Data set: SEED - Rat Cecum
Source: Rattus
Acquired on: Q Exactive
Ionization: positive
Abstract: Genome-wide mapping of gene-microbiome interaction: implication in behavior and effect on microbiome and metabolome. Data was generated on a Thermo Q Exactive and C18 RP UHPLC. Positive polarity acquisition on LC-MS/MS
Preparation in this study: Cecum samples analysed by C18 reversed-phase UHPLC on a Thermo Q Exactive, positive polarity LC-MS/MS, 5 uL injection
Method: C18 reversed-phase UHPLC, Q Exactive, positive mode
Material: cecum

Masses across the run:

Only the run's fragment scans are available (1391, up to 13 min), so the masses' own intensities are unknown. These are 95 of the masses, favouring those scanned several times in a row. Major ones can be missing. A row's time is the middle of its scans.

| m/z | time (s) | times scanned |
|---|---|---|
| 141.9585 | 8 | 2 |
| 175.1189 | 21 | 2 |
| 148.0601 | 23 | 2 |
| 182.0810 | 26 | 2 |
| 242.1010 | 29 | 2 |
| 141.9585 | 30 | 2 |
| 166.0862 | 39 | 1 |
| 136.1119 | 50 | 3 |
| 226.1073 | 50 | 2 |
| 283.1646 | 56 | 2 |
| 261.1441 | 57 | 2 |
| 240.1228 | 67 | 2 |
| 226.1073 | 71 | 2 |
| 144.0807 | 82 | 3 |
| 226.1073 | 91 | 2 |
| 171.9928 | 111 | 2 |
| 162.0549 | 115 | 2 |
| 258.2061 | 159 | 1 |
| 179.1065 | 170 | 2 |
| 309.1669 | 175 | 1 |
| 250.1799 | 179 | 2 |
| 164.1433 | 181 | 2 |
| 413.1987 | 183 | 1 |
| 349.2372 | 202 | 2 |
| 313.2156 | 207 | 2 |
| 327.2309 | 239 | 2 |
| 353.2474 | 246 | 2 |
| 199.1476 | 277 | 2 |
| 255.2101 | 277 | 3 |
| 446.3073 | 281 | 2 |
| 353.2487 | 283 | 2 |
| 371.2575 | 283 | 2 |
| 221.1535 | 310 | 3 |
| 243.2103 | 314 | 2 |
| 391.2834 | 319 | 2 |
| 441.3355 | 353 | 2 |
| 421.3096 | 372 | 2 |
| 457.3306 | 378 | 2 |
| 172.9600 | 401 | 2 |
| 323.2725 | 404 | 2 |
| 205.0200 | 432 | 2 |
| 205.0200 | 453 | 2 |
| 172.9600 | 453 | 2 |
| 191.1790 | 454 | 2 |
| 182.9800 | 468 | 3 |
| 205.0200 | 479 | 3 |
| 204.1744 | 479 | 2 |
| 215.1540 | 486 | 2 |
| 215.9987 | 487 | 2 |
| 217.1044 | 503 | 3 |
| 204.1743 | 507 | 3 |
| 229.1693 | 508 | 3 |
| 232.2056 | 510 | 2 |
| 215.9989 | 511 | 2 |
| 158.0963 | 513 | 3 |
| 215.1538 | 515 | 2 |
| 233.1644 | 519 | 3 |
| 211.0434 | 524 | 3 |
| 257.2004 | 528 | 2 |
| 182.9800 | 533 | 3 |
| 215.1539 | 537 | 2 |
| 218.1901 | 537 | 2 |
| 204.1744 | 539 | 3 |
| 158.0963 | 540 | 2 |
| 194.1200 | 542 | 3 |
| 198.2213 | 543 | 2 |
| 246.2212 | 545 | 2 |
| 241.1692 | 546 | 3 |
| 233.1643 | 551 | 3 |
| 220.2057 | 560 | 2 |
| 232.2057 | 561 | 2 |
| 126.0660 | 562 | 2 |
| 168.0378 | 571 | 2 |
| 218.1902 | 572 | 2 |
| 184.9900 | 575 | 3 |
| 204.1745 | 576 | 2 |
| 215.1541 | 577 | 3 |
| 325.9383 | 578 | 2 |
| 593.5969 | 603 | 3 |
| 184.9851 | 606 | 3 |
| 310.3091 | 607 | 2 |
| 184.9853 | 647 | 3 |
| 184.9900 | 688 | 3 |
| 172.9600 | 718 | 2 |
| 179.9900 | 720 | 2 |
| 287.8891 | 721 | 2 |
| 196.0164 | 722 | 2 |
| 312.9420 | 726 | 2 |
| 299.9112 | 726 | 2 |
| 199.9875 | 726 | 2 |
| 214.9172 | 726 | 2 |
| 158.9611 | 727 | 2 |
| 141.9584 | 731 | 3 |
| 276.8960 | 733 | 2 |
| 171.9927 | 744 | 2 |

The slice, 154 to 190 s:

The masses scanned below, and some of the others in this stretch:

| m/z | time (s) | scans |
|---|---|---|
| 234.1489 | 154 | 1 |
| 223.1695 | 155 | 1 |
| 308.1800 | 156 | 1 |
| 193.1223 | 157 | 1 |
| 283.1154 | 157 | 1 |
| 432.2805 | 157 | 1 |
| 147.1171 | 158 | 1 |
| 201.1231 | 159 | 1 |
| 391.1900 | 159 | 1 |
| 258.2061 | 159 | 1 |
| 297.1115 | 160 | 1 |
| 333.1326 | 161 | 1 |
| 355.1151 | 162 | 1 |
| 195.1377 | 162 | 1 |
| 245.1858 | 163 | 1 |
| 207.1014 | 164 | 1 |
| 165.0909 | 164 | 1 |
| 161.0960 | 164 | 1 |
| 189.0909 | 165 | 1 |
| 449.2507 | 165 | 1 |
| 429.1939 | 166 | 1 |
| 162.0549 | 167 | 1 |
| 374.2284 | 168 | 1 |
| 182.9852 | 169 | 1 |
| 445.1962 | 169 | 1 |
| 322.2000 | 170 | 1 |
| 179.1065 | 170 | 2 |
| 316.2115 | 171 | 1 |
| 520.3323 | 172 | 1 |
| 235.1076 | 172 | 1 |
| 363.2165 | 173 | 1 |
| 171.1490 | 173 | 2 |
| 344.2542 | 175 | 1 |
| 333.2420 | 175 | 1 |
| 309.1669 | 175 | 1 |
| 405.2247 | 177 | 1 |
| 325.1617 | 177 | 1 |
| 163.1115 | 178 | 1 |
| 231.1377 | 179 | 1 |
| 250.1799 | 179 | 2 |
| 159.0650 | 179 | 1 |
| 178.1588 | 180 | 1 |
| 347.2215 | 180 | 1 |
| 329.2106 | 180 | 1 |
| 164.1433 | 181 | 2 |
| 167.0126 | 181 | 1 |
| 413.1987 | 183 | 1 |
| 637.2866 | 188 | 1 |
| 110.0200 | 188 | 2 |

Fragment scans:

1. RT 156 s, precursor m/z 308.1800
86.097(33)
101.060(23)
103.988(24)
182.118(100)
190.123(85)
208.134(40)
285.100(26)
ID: Low-mass fragments fit 101.060 C5H9O2+, 86.097 C5H12N+. Possible markers: 86.097 (leucine or isoleucine immonium).

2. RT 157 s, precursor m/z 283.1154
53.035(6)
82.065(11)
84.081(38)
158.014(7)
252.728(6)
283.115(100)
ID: Low-mass fragments fit 84.081 C5H10N+, 82.065 C5H8N+. Possible markers: 84.081 (lysine or pipecolate immonium).

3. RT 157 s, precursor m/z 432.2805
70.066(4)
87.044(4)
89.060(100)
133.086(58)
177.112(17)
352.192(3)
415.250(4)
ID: Likely Nonaethylene glycol, OCCOCCOCCOCCOCCOCCOCCOCCOCCO (C18H38O10, [M+NH4]+). Confidence 0.87. Likely class: Organooxygen compounds.
Peak formulas, by exact mass: 89.060 C4H9O2+ from *CCOCCO; 133.086 C6H13O3+ from *CCOCCOCCO; 177.112 C8H17O4+ from *CCOCCOCCOCCO
Possible structures for C18H38O10 [M+NH4]+ (probability): Nonaethylene glycol, OCCOCCOCCOCCOCCOCCOCCOCCOCCO: 87%; other: 13%

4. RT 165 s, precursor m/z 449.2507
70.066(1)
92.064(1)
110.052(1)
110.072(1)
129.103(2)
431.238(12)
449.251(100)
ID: Low-mass fragments fit 129.103 C6H13N2O+, 70.066 C4H8N+.

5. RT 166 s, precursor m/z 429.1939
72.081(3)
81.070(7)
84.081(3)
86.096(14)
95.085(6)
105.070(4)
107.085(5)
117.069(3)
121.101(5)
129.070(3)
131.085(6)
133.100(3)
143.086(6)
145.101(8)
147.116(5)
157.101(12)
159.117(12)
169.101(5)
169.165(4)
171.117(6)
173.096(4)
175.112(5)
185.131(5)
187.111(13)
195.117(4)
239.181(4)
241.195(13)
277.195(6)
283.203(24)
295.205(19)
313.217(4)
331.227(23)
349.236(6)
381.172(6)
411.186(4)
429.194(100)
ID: Low-mass fragments fit 171.117 C13H15+, 169.101 C13H13+, 159.117 C12H15+, 157.101 C12H13+, 147.116 C11H15+, 145.101 C11H13+, 143.086 C11H11+, 133.100 C10H13+, 131.085 C10H11+, 129.070 C10H9+, 121.101 C9H13+, 117.069 C9H9+, 107.085 C8H11+, 105.070 C8H9+, 95.085 C7H11+, 86.096 C5H12N+, 84.081 C5H10N+, 81.070 C6H9+, 72.081 C4H10N+. Possible markers: 86.096 (leucine or isoleucine immonium).

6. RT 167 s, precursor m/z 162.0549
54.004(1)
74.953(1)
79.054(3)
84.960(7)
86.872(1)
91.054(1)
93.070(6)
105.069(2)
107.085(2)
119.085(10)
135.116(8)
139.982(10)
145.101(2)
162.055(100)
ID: Tentative composition C9H8NO2+. This scan alone may not settle the call.

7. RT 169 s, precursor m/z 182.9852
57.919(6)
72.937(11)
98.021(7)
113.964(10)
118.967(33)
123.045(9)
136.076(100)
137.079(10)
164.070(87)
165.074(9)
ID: Likely inorganic or metal-containing ion. This scan alone may not settle the call. Confidence 0.78.

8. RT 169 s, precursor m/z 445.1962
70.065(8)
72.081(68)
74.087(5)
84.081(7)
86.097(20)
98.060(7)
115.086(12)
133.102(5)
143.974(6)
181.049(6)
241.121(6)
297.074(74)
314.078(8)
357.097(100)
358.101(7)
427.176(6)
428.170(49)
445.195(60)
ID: Neutral losses: NH3 to 428.170. Low-mass fragments fit 115.086 C5H11N2O+, 98.060 C5H8NO+, 86.097 C5H12N+, 84.081 C5H10N+, 72.081 C4H10N+, 70.065 C4H8N+. Possible markers: 86.097 (leucine or isoleucine immonium). Tentative formulas, best first: C18H34N2NaO7S+ 0.37.

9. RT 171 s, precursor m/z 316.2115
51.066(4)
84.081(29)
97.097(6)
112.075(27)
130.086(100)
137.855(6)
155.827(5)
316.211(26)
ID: Ion C16H30NO5+, likely [M+H]+ of C16H29NO5; structure open. Confidence 0.72.
Peak formulas, by exact mass: 84.081 C5H10N+; 112.075 C6H10NO+; 130.086 C6H12NO2+; 316.211 C16H30NO5+ precursor

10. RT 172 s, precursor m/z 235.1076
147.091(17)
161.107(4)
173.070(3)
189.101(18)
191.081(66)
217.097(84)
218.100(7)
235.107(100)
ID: Tentatively 4-(2-hydroxyethyl)-6,7-dimethyl-1H-quinoxaline-2,3-dione, Cc1cc2[nH]c(=O)c(=O)n(CCO)c2cc1C (C12H14N2O3, [M+H]+). Confidence 0.56.
Peak formulas, by exact mass: 147.091 C9H11N2+ loss of C3H4O3; 161.107 C10H13N2+ loss of C2H2O3; 189.101 C11H13N2O+ loss of CH2O2; 191.081 C10H11N2O2+ loss of C2H4O; 217.097 C12H13N2O2+ loss of H2O; 235.107 C12H15N2O3+ precursor
Possible structures for C12H14N2O3 [M+H]+ (probability): 4-(2-hydroxyethyl)-6,7-dimethyl-1H-quinoxaline-2,3-dione, Cc1cc2[nH]c(=O)c(=O)n(CCO)c2cc1C: 56%; other: 44%

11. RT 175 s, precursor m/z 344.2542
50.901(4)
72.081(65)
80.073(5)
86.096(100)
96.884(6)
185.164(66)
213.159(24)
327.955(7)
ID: Ion C17H34N3O4+, likely [M+H]+ of C17H33N3O4; structure open. Confidence 0.98. Likely class: Polypeptides.
Peak formulas, by exact mass: 72.081 C4H10N+; 86.096 C5H12N+; 185.164 C10H21N2O+; 213.159 C11H21N2O2+
Possible structures for C17H33N3O4 [M+H]+ (probability): Val-Ile-Ile, CCC(C)C(NC(=O)C(NC(=O)C(N)C(C)C)C(C)CC)C(=O)O: 6%; Val-Ile-Leu, CCC(C)C(NC(=O)C(N)C(C)C)C(=O)NC(CC(C)C)C(=O)O: 4%; Val-Leu-Ile, CCC(C)C(NC(=O)C(CC(C)C)NC(=O)C(N)C(C)C)C(=O)O: 3%; other: 87%

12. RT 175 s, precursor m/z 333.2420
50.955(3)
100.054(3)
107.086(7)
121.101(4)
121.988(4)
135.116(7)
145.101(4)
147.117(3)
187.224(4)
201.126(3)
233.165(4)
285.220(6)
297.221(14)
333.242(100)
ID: Ion C21H33O3+, likely [M+H]+ of C21H32O3; structure open. Confidence 0.78. Likely class: Steroids and steroid derivatives.
Peak formulas, by exact mass: 107.086 C8H11+; 121.101 C9H13+; 135.116 C10H15+; 145.101 C11H13+; 147.117 C11H15+; 285.220 C20H29O+ loss of CH4O2; 297.221 C21H29O+ loss of 2 H2O; 333.242 C21H33O3+ precursor
Possible structures for C21H32O3 [M+H]+ (probability): Alfaxalone, CC(=O)C1CCC2C3CCC4CC(O)CCC4(C)C3C(=O)CC12C: 23%; CC(=O)C1CCC2C3CC=C4C(O)C(O)CCC4(C)C3CCC12C: 13%; CC(=O)C1=CCC2C3CC(O)C4CC(O)CCC4(C)C3CCC12C: 7%; CC(=O)C1CC2C3CCC4CC(O)CCC4(C)C3CCC2(C)C1=O: 5%; other: 52%

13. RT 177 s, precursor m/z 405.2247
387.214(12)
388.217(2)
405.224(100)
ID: Ion C21H34NaO6+, likely [M+Na]+ of C21H34O6; structure open. Confidence 0.98.
Peak formulas, by exact mass: 387.214 C21H32NaO5+ loss of H2O; 405.224 C21H34NaO6+ precursor
Possible structures for C21H34O6 [M+Na]+ (probability): Sarcostin, CC(O)C1(O)CCC2(O)C3(O)CC=C4CC(O)CCC4(C)C3CC(O)C12C: 16%; CC(O)C1(O)CCC2(O)C3CC=C4CC(O)CCC4(C)C3C(O)C2(O)C1C: 3%; other: 81%

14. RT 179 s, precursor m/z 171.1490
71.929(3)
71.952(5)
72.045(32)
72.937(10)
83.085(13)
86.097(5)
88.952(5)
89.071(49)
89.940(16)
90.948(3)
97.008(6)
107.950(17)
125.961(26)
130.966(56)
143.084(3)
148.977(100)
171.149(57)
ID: Tentative composition C9H19N2O+. Some main peaks are unassigned, so the spectrum may be mixed.

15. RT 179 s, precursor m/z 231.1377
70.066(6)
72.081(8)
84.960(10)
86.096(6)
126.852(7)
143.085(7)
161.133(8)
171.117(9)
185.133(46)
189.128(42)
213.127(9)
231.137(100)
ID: Neutral losses: H2O to 213.127, C2H2O to 189.128, CH2O2 to 185.133, C2H4O2 to 171.117. Low-mass fragments fit 171.117 C13H15+, 161.133 C12H17+, 143.085 C11H11+, 86.096 C5H12N+, 72.081 C4H10N+.

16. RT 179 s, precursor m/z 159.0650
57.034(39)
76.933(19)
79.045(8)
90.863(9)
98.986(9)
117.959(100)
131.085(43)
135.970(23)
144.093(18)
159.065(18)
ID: Tentative composition C7H11O4+. This scan alone may not settle the call.

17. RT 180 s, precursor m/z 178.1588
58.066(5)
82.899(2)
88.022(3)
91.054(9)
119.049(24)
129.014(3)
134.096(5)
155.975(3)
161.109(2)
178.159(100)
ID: Tentative composition C12H20N+.

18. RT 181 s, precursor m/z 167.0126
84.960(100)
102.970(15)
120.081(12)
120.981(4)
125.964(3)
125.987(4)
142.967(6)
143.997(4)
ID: Reads as calcium adduct ion (CaC5H7N2O2+). Confidence 0.86.

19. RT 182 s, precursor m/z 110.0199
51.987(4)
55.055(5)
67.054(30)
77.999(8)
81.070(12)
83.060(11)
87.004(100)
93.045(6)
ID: Likely inorganic or metal-containing ion. This scan alone may not settle the call. Confidence 0.90.

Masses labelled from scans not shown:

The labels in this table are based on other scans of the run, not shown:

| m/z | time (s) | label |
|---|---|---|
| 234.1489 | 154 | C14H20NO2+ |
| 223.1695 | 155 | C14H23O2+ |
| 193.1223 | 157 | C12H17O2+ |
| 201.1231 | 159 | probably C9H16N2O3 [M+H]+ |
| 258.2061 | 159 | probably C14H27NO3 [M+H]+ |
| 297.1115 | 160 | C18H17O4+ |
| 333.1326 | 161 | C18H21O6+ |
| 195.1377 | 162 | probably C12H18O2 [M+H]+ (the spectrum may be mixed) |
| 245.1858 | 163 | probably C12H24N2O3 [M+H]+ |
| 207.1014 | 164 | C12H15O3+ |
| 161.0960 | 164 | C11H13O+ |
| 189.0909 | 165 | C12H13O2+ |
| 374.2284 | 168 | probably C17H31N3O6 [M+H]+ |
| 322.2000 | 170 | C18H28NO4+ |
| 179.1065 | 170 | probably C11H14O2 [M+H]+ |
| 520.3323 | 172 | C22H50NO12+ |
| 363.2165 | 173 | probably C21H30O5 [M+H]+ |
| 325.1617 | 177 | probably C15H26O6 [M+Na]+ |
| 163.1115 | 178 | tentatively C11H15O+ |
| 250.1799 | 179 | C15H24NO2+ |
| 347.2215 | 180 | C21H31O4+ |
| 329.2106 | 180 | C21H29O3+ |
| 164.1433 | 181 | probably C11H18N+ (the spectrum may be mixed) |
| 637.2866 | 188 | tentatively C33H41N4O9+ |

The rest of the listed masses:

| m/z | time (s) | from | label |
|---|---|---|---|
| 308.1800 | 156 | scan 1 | unknown |
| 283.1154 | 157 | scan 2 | unknown |
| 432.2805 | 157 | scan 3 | likely Nonaethylene glycol, C18H38O10 [M+NH4]+, usually a lab contaminant |
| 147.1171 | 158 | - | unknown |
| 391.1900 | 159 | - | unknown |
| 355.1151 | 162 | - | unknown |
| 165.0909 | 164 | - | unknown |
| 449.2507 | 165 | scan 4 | unknown |
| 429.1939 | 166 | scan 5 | unknown |
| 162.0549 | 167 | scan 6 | tentatively C9H8NO2+ |
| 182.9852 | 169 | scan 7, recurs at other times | probably an inorganic or metal-containing ion (perhaps background, or a peak's tail) |
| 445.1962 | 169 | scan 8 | unknown |
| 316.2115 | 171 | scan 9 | probably C16H29NO5 [M+H]+ |
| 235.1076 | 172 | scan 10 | tentatively 4-(2-hydroxyethyl)-6,7-dimethyl-1H-quinoxaline-2,3-dione, C12H14N2O3 [M+H]+ |
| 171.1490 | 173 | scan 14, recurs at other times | tentatively C9H19N2O+ (the spectrum may be mixed) (perhaps background, or a peak's tail) |
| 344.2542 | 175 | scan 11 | probably C17H33N3O4 [M+H]+ |
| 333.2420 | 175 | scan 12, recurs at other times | probably C21H32O3 [M+H]+ (perhaps background, or a peak's tail) |
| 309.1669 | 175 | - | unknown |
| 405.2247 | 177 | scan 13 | probably C21H34O6 [M+Na]+ |
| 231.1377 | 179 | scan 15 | unknown |
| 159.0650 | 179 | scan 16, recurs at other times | tentatively C7H11O4+ (perhaps background, or a peak's tail) |
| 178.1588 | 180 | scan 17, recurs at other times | tentatively C12H20N+ (perhaps background, or a peak's tail) |
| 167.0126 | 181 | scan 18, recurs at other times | probably a calcium adduct ion (perhaps background, or a peak's tail) |
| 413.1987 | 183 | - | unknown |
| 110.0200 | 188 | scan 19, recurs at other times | probably an inorganic or metal-containing ion (perhaps background, or a peak's tail) |